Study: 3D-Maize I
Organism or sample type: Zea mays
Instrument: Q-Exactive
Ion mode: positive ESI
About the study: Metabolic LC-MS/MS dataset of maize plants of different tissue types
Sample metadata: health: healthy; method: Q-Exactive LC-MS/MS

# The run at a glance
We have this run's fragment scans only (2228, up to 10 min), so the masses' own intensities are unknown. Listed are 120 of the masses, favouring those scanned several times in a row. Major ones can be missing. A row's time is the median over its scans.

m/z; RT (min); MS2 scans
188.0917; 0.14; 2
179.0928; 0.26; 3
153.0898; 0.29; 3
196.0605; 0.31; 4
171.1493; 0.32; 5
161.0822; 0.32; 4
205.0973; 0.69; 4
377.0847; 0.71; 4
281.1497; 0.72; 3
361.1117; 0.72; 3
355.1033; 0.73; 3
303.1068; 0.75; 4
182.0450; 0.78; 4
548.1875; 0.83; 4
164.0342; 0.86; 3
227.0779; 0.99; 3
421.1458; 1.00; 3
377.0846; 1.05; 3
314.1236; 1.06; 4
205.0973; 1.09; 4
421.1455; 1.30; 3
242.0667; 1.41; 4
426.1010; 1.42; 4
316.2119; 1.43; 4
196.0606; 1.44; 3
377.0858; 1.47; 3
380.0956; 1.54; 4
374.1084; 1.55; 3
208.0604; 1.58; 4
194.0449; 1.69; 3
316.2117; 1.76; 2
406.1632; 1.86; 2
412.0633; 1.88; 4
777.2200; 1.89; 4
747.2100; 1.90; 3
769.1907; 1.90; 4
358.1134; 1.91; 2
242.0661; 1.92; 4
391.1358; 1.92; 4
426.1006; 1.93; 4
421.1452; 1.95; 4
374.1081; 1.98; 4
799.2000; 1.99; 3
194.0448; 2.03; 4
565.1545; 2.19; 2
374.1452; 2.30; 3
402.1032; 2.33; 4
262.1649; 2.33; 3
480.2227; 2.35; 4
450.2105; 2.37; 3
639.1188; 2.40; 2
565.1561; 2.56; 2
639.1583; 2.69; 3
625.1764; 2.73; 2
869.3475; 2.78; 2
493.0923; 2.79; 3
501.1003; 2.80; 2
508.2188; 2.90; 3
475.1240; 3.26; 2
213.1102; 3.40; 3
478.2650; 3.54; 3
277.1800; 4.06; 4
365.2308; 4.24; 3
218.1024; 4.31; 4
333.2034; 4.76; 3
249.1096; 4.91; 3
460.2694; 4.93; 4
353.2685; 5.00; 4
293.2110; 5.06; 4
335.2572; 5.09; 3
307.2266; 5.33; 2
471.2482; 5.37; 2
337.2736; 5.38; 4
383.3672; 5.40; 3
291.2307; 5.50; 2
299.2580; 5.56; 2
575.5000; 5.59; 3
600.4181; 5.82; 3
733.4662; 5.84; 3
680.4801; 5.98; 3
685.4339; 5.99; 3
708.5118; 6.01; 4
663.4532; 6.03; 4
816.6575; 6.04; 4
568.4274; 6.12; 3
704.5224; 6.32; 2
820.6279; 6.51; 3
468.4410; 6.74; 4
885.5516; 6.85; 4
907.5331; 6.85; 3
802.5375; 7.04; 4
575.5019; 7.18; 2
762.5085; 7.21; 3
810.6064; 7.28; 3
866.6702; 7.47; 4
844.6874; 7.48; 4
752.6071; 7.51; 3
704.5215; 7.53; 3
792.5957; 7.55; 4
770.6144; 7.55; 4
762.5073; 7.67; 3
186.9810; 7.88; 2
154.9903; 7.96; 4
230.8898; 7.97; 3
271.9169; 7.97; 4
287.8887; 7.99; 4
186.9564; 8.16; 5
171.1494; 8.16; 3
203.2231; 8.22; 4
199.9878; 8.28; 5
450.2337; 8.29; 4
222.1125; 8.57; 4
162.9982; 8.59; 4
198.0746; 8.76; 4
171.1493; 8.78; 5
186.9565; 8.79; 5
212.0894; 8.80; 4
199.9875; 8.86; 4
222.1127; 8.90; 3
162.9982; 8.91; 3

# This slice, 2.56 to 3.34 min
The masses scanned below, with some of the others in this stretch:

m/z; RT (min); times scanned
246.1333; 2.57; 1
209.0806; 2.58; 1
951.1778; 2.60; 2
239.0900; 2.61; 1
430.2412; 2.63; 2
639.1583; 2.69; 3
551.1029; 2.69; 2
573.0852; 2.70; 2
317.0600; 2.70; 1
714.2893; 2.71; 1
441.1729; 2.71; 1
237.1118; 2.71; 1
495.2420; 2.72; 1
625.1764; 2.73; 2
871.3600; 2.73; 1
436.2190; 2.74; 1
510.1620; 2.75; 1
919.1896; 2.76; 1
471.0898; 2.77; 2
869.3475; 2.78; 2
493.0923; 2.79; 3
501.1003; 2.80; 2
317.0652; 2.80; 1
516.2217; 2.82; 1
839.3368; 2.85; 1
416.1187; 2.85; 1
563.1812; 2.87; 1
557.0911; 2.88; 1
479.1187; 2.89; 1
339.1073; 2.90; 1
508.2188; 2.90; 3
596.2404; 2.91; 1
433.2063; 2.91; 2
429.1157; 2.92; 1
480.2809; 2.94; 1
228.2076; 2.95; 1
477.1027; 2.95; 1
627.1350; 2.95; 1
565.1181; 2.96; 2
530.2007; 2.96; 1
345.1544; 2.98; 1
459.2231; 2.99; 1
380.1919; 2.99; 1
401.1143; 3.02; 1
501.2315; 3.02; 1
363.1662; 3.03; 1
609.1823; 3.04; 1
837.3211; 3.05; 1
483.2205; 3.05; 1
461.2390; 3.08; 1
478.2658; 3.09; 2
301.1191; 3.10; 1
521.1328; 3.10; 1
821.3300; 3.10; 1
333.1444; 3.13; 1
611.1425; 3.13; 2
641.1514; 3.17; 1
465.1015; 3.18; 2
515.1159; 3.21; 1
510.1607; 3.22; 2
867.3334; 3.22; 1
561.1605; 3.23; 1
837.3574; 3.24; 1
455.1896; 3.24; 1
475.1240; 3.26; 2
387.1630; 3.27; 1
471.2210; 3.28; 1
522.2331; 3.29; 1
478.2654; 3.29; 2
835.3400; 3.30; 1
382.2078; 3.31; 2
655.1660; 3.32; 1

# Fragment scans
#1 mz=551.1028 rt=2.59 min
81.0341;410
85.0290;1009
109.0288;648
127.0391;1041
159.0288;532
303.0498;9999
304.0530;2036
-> Neutral formula C24H22O15 ([M+H]+); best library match Quercetin 3-O-malonylglucoside, SMILES O=C(O)CC(=O)OCC1OC(Oc2c(-c3ccc(O)c(O)c3)oc3cc(O)cc(O)c3c2=O)C(O)C(O)C1O. A positional isomer or stereoisomer could give the same spectrum. Compound class: Phenylpropanoids and polyketides > Flavonoids.
Assigned peaks: 303.0498: C15H11O7+ | 159.0288: C6H7O5+ | 127.0391: C6H7O3+ | 109.0288: C6H5O2+ | 85.0290: C4H5O2+ | 81.0341: C5H5O+

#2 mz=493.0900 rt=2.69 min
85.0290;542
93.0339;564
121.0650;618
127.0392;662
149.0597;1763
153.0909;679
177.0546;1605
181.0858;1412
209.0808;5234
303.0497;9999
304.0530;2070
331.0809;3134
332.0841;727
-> Low-mass fragments fit 127.0392 C6H7O3+, 121.0650 C8H9O+, 93.0339 C6H5O+, 85.0290 C4H5O2+. Formula candidates: C29H17O8+, score 0.16. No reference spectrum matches.

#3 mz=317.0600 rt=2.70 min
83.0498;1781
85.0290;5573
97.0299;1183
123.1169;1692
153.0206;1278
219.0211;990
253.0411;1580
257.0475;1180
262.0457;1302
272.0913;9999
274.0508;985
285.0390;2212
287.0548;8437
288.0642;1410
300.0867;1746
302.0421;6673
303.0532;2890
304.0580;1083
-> Low-mass fragments fit 85.0290 C4H5O2+, 83.0498 C5H7O+. No confident formula. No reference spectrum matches.

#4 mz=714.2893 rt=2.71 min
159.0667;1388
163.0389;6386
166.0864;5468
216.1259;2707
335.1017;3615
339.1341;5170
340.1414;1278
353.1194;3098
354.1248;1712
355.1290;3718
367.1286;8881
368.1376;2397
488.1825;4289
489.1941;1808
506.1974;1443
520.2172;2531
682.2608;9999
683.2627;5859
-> Ion C35H44N3O13+, likely [M+H]+ of C35H43N3O13; structure open. A better scan would help confirm this. (p = 0.71).
Assigned peaks: 682.2608: C34H40N3O12+ (loss of CH4O) | 520.2172: C26H34NO10+ | 489.1941: C32H27NO4+• | 488.1825: C27H26N3O6+ | 368.1376: C20H20N2O5+• | 367.1286: C20H19N2O5+ | 355.1290: C19H19N2O5+ | 354.1248: C22H16N3O2+ | 340.1414: C19H20N2O4+• | 339.1341: C19H19N2O4+ | 335.1017: C16H17NO7+• | 216.1259: C13H16N2O+• | 166.0864: C9H12NO2+ | 163.0389: C9H7O3+

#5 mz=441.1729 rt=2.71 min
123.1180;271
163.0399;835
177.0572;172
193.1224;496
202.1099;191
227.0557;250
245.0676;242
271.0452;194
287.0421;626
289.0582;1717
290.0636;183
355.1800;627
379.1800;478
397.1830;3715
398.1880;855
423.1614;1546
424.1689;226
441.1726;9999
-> Composition C19H30NaO10+; not identified further. A better scan would help confirm this.

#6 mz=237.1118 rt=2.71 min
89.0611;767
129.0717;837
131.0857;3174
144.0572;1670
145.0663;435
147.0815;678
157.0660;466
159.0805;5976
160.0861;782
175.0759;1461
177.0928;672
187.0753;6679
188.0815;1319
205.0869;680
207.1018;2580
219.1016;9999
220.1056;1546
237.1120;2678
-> Ion C13H17O4+, likely [M+H]+ of C13H16O4; structure open. (p = 0.82).
Assigned peaks: 237.1120: C13H17O4+ precursor | 219.1016: C13H15O3+ (loss of H2O) | 207.1018: C12H15O3+ (loss of CH2O) | 205.0869: C12H13O3+ (loss of CH4O) | 187.0753: C12H11O2+ | 175.0759: C11H11O2+ (loss of C2H6O2) | 159.0805: C11H11O+ (loss of C2H6O3) | 157.0660: C11H9O+ | 147.0815: C10H11O+ (loss of C3H6O3) | 144.0572: C10H8O+• | 131.0857: C10H11+

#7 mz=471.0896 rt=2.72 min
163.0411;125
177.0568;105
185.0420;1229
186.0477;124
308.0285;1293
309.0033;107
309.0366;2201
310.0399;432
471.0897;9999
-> [M+Na]+ of C21H20O11; probably Kaempferol-3-O-glucoside, O=c1c(OC2OC(CO)C(O)C(O)C2O)c(-c2ccc(O)cc2)oc2cc(O)cc(O)c12 or a near isomer. (p = 0.82). Class: Flavonoids.
Assigned peaks: 471.0897: C21H20NaO11+ precursor | 309.0366: C15H10NaO6+ | 308.0285: C15H9NaO6+• | 185.0420: C6H10NaO5+

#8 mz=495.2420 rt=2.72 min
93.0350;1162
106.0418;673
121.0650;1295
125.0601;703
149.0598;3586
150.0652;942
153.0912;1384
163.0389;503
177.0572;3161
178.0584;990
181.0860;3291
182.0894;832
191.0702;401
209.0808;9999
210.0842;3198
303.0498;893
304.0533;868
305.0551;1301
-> Tentative composition C25H36NO9+. What was isolated is the M+1 isotope of that ion. (p = 0.65)

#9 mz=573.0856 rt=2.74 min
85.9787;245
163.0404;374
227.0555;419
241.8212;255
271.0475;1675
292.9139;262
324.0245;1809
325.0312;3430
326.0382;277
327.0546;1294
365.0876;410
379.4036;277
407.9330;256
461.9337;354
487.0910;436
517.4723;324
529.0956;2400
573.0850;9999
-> Comes out with scan 1, and the two masses fit one molecule, C24H22O15, as [M+H]+ there and [M+Na]+ here. The ion is then C24H22NaO15+.

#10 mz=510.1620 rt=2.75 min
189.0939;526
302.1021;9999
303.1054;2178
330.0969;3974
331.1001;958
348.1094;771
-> Ion C23H28NO12+, likely [M+H]+ of C23H27NO12; structure open. (p = 0.71).
Assigned peaks: 348.1094: C17H18NO7+ | 330.0969: C17H16NO6+ | 302.1021: C16H16NO5+

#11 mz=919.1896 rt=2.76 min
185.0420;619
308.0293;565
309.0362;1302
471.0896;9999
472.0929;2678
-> Elutes with scan 7, and the two masses fit one molecule, C21H20O11, as [M+Na]+ there and [2M+Na]+ here. The ion is then C42H40NaO22+.
Assigned peaks: 471.0896: C21H20NaO11+ | 185.0420: C6H10NaO5+

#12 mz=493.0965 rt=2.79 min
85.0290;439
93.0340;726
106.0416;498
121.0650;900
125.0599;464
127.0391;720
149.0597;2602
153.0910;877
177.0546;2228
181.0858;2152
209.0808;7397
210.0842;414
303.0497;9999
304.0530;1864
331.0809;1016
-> Ion C22H21O13+, likely [M+H]+ of C22H20O13; structure open. (p = 0.81).
Structure candidates for C22H20O13 [M+H]+, most likely first: O=COCC1OC(Oc2c(-c3ccc(O)c(O)c3)oc3cc(O)cc(O)c3c2=O)C(O)C(O)C1O (in silico) 6% | O=CC1(Oc2c(-c3ccc(O)c(O)c3)oc3cc(O)cc(O)c3c2=O)OC(CO)C(O)C(O)C1O 4% | not listed 90%
Assigned peaks: 331.0809: C17H15O7+ | 303.0497: C15H11O7+ | 209.0808: C11H13O4+ | 181.0858: C10H13O3+ | 177.0546: C10H9O3+ | 153.0910: C9H13O2+ | 149.0597: C9H9O2+ | 127.0391: C6H7O3+ | 125.0599: C7H9O2+ | 121.0650: C8H9O+ | 93.0340: C6H5O+ | 85.0290: C4H5O2+

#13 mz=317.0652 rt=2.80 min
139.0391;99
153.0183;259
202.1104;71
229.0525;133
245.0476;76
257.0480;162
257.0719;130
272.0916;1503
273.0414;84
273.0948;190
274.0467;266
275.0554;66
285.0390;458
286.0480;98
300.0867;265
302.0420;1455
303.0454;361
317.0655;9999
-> Composition C16H13O7+; not identified further.

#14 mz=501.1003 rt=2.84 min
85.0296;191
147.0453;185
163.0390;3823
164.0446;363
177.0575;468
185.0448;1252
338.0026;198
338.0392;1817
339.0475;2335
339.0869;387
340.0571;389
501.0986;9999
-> Ion C22H22NaO12+, likely [M+Na]+ of C22H22O12; structure open. (p = 0.94).
Structure candidates for C22H22O12 [M+Na]+, most likely first: Isorhamnetin-3-O-glucoside, COc1cc(-c2oc3cc(O)cc(O)c3c(=O)c2OC2OC(CO)C(O)C(O)C2O)ccc1O 10% | Rhamnetin 3-galactoside, COc1cc(O)c2c(=O)c(OC3OC(CO)C(O)C(O)C3O)c(-c3ccc(O)c(O)c3)oc2c1 9% | not listed 81%
Assigned peaks: 501.0986: C22H22NaO12+ precursor | 339.0869: C19H15O6+ | 339.0475: C16H12NaO7+ | 338.0392: C16H11NaO7+• | 185.0448: C8H9O5+ | 163.0390: C9H7O3+ | 147.0453: C9H7O2+

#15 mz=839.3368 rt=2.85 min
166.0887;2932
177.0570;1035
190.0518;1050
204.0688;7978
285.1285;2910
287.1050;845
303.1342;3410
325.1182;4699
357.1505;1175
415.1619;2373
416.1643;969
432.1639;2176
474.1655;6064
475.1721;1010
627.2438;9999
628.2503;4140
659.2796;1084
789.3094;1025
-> [M+H]+ of C41H50N4O15; probably Ep-PxB-2, COC(=O)C1C(=O)c2c([nH]c(Cc3[nH]c(C=O)c(C)c3CCOC3OC(CO)C(O)C(O)C3O)c2C)C1c1[nH]c(C=C2NC(=O)C(C(O)CO)=C2C)c(C)c1CCC(=O)O or a near isomer. (p = 0.89). Class: Tetrapyrroles and derivatives.
Structure candidates for C41H50N4O15 [M+H]+, most likely first: Ep-PxB-2, COC(=O)C1C(=O)c2c([nH]c(Cc3[nH]c(C=O)c(C)c3CCOC3OC(CO)C(O)C(O)C3O)c2C)C1c1[nH]c(C=C2NC(=O)C(C(O)CO)=C2C)c(C)c1CCC(=O)O 47% | not listed 53%
Assigned peaks: 659.2796: C28H43N4O14+ | 628.2503: C31H38N3O11+ | 475.1721: C23H27N2O9+ | 474.1655: C26H24N3O6+ | 325.1182: C18H17N2O4+ | 303.1342: C16H19N2O4+ | 285.1285: C21H17O+ | 204.0688: C14H8N2+• | 177.0570: C13H7N+•

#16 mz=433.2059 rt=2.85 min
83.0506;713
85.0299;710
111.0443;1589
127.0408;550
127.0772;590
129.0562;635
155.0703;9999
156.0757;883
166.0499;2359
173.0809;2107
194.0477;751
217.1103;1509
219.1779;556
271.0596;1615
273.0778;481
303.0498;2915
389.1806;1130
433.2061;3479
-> Ion C20H33O10+, likely [2M+H]+ of C10H16O5; structure open. This ion alone may not settle the call. (p = 0.71).
Assigned peaks: 433.2061: C20H33O10+ precursor | 389.1806: C18H29O9+ (loss of C2H4O) | 173.0809: C8H13O4+ | 155.0703: C8H11O3+ | 111.0443: C6H7O2+

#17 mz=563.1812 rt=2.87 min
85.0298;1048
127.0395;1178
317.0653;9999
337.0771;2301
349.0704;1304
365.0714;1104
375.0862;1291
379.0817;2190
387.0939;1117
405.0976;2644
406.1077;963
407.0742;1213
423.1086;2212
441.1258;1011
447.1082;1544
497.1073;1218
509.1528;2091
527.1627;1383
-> Mass differences fit 2 H2O to 527.1627. Low-mass fragments fit 127.0395 C6H7O3+. No confident formula. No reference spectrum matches.

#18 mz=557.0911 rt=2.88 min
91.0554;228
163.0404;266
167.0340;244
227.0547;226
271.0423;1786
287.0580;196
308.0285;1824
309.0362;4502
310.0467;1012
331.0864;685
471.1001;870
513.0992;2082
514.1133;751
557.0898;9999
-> Ion C24H22NaO14+, likely [M+Na]+ of C24H22O14; structure open.

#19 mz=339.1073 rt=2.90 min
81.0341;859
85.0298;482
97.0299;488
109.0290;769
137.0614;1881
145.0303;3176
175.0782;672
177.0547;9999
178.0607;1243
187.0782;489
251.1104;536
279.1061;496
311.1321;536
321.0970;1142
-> Ion C16H19O8+, likely [M+H-H2O]+ of C16H20O9; structure open. (p = 0.75). Class: Cinnamic acids and derivatives. A better scan would help confirm this.
Structure candidates for C16H20O9 [M+H-H2O]+, most likely first: HY-N2723, COc1cc(C=CC(=O)OCC2OC(O)C(O)C(O)C2O)ccc1O 17% | Feruloyl Hexoside, COc1cc(C=CC(=O)OC2OC(CO)C(O)C(O)C2O)ccc1O 13% | not listed 70%
Assigned peaks: 321.0970: C16H17O7+ (loss of H2O) | 177.0547: C10H9O3+ | 109.0290: C6H5O2+ | 81.0341: C5H5O+

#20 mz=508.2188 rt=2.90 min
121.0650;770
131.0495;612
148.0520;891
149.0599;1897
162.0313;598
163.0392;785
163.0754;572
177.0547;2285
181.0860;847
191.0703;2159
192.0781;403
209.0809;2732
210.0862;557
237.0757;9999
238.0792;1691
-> Ion C25H34NO10+, likely [M+NH4]+ of C25H30O10; structure open. (p = 0.81).
Assigned peaks: 237.0757: C12H13O5+ | 209.0809: C11H13O4+ | 191.0703: C11H11O3+ | 181.0860: C10H13O3+ | 177.0547: C10H9O3+ | 163.0754: C10H11O2+ | 163.0392: C9H7O3+ | 149.0599: C9H9O2+ | 131.0495: C9H7O+ | 121.0650: C8H9O+

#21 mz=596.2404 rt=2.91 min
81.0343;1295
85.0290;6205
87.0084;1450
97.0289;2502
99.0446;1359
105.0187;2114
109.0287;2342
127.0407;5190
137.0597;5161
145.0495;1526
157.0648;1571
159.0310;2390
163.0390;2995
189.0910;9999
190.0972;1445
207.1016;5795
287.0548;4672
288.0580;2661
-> C32H31FN7O4+ fits the precursor's mass; [M+H]+ of C32H30FN7O4. Structure not assigned.
Assigned peaks: 207.1016: C12H15O3+ | 189.0910: C12H13O2+ | 163.0390: C9H7O3+ | 157.0648: C11H9O+ | 145.0495: C6H9O4+ | 137.0597: C8H9O2+ | 127.0407: C3H8FO4+ | 109.0287: C6H5O2+ | 105.0187: C3H5O4+ | 99.0446: C5H7O2+ | 87.0084: C3H3O3+ | 85.0290: C4H5O2+

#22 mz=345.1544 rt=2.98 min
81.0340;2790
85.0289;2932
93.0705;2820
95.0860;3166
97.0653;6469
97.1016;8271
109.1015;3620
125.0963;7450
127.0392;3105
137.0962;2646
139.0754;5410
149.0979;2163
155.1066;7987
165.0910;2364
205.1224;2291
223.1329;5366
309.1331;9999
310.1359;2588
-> Composition C16H25O8+; not identified further. (p = 0.92).
Assigned peaks: 309.1331: C16H21O6+ (loss of 2 H2O) | 223.1329: C13H19O3+ | 205.1224: C13H17O2+ | 165.0910: C10H13O2+ | 155.1066: C9H15O2+ | 139.0754: C8H11O2+ | 137.0962: C9H13O+ | 127.0392: C6H7O3+ | 125.0963: C8H13O+ | 109.1015: C8H13+ | 97.1016: C7H13+ | 97.0653: C6H9O+ | 95.0860: C7H11+ | 93.0705: C7H9+ | 85.0289: C4H5O2+ | 81.0340: C5H5O+

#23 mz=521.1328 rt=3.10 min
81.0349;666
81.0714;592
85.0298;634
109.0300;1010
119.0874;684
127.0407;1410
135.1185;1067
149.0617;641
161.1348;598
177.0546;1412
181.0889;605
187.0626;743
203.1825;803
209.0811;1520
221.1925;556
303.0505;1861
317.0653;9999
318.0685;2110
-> Tentative composition C23H26FN4O5S2+. (p = 0.57).
Assigned peaks: 209.0811: C11H13O4+ | 177.0546: C10H9O3+ | 161.1348: C9H18FO+ | 149.0617: C6H10FO3+ | 135.1185: C7H16FO+ | 127.0407: C3H8FO4+ | 119.0874: C6H12FO+ | 109.0300: C3H6FO3+ | 81.0349: C2H6FO2+

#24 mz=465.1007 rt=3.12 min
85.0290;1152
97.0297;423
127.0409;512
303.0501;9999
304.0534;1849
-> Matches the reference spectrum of Isoquercitroside. Formula C21H20O12, ion [M+H]+, structure O=c1c(OC2OC(C(O)CO)C(O)C2O)c(-c2ccc(O)c(O)c2)oc2cc(O)cc(O)c12. The isomer Hyperoside (O=c1c(OC2OC(CO)C(O)C(O)C2O)c(-c2ccc(O)c(O)c2)oc2cc(O)cc(O)c12) fits about as well. Compound class: Phenylpropanoids and polyketides > Flavonoids.
Assigned peaks: 303.0501: C15H11O7+ | 85.0290: C4H5O2+

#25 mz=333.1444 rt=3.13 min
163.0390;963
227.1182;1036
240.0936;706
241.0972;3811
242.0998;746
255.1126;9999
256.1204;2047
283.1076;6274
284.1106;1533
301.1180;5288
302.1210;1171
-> Ion C17H21N2O5+, likely [M+H]+ of C17H20N2O5; structure open. (p = 0.95).
Assigned peaks: 301.1180: C16H17N2O4+ (loss of CH4O) | 283.1076: C16H15N2O3+ | 256.1204: C15H16N2O2+• | 255.1126: C15H15N2O2+ (loss of C2H6O3) | 241.0972: C14H13N2O2+ (loss of C3H8O3) | 227.1182: C14H15N2O+ | 163.0390: C9H7O3+

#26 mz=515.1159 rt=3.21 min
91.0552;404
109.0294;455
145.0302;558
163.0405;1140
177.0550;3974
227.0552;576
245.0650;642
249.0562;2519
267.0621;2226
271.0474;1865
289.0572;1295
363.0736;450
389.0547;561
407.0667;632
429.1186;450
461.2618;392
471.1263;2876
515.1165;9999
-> Ion C23H24NaO12+, likely [M+Na]+ of C23H24O12; structure open. (p = 0.95).
Structure candidates for C23H24O12 [M+Na]+, most likely first: O=C(O)CC(=O)OCC1OC(Oc2cccc(O)c2C(=O)OCc2ccccc2)C(O)C(O)C1O (in silico) 16% | not listed 84%
Assigned peaks: 515.1165: C23H24NaO12+ precursor | 471.1263: C22H24NaO10+ (loss of CO2) | 429.1186: C22H21O9+ (loss of CH3NaO3) | 289.0572: C11H13O9+ | 249.0562: C16H9O3+ | 227.0552: C10H11O6+ | 177.0550: C10H9O3+ | 109.0294: C6H5O2+ | 91.0552: C7H7+

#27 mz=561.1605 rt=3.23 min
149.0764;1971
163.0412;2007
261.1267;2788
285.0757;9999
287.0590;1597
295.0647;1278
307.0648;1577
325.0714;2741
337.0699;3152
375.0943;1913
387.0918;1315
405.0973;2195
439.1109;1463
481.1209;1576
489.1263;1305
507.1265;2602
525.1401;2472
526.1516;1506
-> Ion C27H29O13+, likely [M+H]+ of C27H28O13; structure open.

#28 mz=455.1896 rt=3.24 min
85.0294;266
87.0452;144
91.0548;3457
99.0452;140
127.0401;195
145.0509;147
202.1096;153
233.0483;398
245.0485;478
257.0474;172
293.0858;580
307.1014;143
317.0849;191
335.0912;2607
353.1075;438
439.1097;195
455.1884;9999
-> Tentatively 1,4,7,14,17,20-hexaoxacyclohexacosane-8,13,21,26-tetrone, O=C1CCCCC(=O)OCCOCCOC(=O)CCCCC(=O)OCCOCCO1 (C20H32O10, [M+Na]+). (p = 0.60). Class: Carboxylic acids and derivatives. This ion alone may not settle the call.
Assigned peaks: 455.1884: C20H32NaO10+ precursor | 317.0849: C11H18NaO9+ | 307.1014: C10H20NaO9+ | 293.0858: C9H18NaO9+ | 127.0401: C6H7O3+ | 99.0452: C5H7O2+ | 91.0548: C7H7+ | 87.0452: C4H7O2+ | 85.0294: C4H5O2+

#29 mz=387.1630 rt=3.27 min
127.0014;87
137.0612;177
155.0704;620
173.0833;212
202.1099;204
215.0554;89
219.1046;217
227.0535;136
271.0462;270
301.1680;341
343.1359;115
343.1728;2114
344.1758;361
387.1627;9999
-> Ion C16H28NaO9+, likely [M+Na]+ of C16H28O9; structure open. This ion alone may not settle the call. (p = 0.93).
Assigned peaks: 387.1627: C16H28NaO9+ precursor | 343.1728: C15H28NaO7+ (loss of CO2) | 343.1359: C14H24NaO8+ (loss of C2H4O) | 227.0535: C8H12NaO6+ | 215.0554: C9H11O6+ | 155.0704: C8H11O3+ | 127.0014: C3H4NaO4+

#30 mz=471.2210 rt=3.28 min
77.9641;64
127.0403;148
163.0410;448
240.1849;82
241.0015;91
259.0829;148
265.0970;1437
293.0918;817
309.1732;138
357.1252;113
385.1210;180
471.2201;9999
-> Tentative composition C21H36NaO10+. This ion alone may not settle the call.

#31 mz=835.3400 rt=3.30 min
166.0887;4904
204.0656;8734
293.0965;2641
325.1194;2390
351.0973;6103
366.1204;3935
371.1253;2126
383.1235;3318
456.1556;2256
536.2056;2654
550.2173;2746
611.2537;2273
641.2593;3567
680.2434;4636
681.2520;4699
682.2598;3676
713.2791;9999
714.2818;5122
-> Tentative composition C42H51N4O14+. A better scan would help confirm this. (p = 0.75).
Assigned peaks: 714.2818: C39H42N2O11+• | 713.2791: C37H45O14+ | 682.2598: C34H40N3O12+ | 681.2520: C34H39N3O12+• | 456.1556: C26H22N3O5+ | 383.1235: C20H19N2O6+ | 371.1253: C19H19N2O6+ | 366.1204: C17H20NO8+ | 351.0973: C19H15N2O5+ | 325.1194: C18H17N2O4+ | 293.0965: C22H13O+ | 204.0656: C11H10NO3+

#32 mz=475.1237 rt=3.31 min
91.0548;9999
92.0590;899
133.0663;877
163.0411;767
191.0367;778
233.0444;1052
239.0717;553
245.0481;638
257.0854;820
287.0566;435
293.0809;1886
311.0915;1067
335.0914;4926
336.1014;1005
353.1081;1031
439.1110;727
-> Tentative composition C23H23O11+. (p = 0.83).
Assigned peaks: 335.0914: C20H15O5+ | 311.0915: C18H15O5+ | 293.0809: C18H13O4+ | 287.0566: C15H11O6+ | 239.0717: C15H11O3+ | 233.0444: C12H9O5+ | 91.0548: C7H7+

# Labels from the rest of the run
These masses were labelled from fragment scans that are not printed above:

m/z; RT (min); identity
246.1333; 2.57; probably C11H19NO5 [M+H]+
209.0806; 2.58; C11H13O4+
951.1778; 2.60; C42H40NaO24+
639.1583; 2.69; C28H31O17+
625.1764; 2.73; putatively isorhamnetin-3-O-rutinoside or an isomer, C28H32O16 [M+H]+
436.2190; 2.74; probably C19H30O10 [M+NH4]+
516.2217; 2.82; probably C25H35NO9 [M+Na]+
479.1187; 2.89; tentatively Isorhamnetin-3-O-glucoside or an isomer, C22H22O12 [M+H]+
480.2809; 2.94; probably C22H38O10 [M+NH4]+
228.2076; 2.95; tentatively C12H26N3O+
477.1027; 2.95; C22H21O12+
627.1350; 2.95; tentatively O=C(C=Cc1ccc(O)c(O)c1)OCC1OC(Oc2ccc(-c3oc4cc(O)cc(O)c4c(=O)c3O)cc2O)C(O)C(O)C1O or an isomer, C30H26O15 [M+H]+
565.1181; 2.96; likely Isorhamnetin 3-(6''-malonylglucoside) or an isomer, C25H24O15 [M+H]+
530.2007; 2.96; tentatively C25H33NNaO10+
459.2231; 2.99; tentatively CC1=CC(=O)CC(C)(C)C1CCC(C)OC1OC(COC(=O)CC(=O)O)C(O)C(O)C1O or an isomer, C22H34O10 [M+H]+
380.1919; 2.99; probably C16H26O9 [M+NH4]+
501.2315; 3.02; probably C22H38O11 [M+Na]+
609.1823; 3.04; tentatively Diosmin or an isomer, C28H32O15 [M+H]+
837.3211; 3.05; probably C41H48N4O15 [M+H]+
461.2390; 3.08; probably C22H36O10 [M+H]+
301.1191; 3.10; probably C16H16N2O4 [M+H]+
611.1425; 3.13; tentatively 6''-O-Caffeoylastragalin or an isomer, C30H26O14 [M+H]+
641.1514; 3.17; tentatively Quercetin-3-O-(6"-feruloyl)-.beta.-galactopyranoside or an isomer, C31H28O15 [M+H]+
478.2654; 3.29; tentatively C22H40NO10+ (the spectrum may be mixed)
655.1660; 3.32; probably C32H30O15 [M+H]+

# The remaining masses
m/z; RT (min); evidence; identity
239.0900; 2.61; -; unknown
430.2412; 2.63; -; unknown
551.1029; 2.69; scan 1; putatively Quercetin 3-O-malonylglucoside or an isomer, C24H22O15 [M+H]+
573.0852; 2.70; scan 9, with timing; probably [M+Na]+ of the molecule that gives 551.1029 (putatively Quercetin 3-O-malonylglucoside or an isomer)
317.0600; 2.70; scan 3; unknown
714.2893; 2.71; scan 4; probably C35H43N3O13 [M+H]+
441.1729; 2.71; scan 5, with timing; probably [M+Na]+ of the molecule that gives 436.2190 (C19H30O10)
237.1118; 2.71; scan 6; probably C13H16O4 [M+H]+
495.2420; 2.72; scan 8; perhaps an isotope peak of C25H36NO9+
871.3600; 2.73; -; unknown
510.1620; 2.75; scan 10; probably C23H27NO12 [M+H]+
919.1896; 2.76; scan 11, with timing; probably [2M+Na]+ of the molecule that gives 471.0898 (likely Kaempferol-3-O-glucoside or an isomer)
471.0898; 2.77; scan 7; likely Kaempferol-3-O-glucoside or an isomer, C21H20O11 [M+Na]+
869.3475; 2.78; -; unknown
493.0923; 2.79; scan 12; probably C22H20O13 [M+H]+
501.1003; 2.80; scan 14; probably C22H22O12 [M+Na]+
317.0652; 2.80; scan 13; probably C16H13O7+
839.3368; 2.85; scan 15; likely Ep-PxB-2 or an isomer, C41H50N4O15 [M+H]+
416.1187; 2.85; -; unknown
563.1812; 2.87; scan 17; unknown
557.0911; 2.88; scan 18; probably C24H22O14 [M+Na]+
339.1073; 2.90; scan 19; probably C16H20O9 [M+H-H2O]+
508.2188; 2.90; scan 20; probably C25H30O10 [M+NH4]+
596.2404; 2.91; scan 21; probably C32H30FN7O4 [M+H]+
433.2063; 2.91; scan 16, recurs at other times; probably C10H16O5 [2M+H]+ (perhaps background, or a peak's tail)
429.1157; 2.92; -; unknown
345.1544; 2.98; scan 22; C16H25O8+
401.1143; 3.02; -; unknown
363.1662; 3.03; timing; probably [M+H]+ of the molecule that gives 380.1919 (C16H26O9)
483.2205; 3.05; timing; probably [M+Na]+ of the molecule that gives 461.2390 (C22H36O10)
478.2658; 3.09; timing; probably [M+NH4]+ of the molecule that gives 461.2390 (C22H36O10)
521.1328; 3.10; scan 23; tentatively C23H26FN4O5S2+
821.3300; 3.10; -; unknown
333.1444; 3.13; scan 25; probably C17H20N2O5 [M+H]+
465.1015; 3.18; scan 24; putatively Isoquercitroside or an isomer, C21H20O12 [M+H]+
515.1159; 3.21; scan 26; probably C23H24O12 [M+Na]+
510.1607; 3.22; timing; probably [M+NH4]+ of the molecule that gives 515.1159 (C23H24O12)
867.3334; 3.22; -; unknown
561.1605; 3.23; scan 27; probably C27H28O13 [M+H]+
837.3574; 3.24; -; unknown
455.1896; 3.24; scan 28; tentatively 1,4,7,14,17,20-hexaoxacyclohexacosane-8,13,21,26-tetrone, C20H32O10 [M+Na]+, usually a lab contaminant
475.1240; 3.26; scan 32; tentatively C23H23O11+
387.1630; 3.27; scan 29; probably C16H28O9 [M+Na]+
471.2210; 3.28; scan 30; tentatively C21H36NaO10+
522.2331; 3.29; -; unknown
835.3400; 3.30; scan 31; tentatively C42H51N4O14+
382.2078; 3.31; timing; probably [M+NH4]+ of the molecule that gives 387.1630 (C16H28O9)

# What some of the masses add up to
- At 2.69 min, 2 masses probably come from one molecule, putatively Quercetin 3-O-malonylglucoside or an isomer (C24H22O15): 551.1029 [M+H]+ and 573.0852 [M+Na]+.
- At 2.74 min, 2 masses probably come from one molecule, C19H30O10: 436.2190 [M+NH4]+ and 441.1729 [M+Na]+.
- At 2.77 min, 2 masses probably come from one molecule, likely Kaempferol-3-O-glucoside or an isomer (C21H20O11): 471.0898 [M+Na]+ and 919.1896 [2M+Na]+.
- At 2.99 min, 2 masses probably come from one molecule, C16H26O9: 380.1919 [M+NH4]+ and 363.1662 [M+H]+.
- At 3.08 min, 3 masses probably come from one molecule, C22H36O10: 461.2390 [M+H]+, 483.2205 [M+Na]+ and 478.2658 [M+NH4]+.
- At 3.21 min, 2 masses probably come from one molecule, C23H24O12: 515.1159 [M+Na]+ and 510.1607 [M+NH4]+.
- At 3.27 min, 2 masses probably come from one molecule, C16H28O9: 387.1630 [M+Na]+ and 382.2078 [M+NH4]+.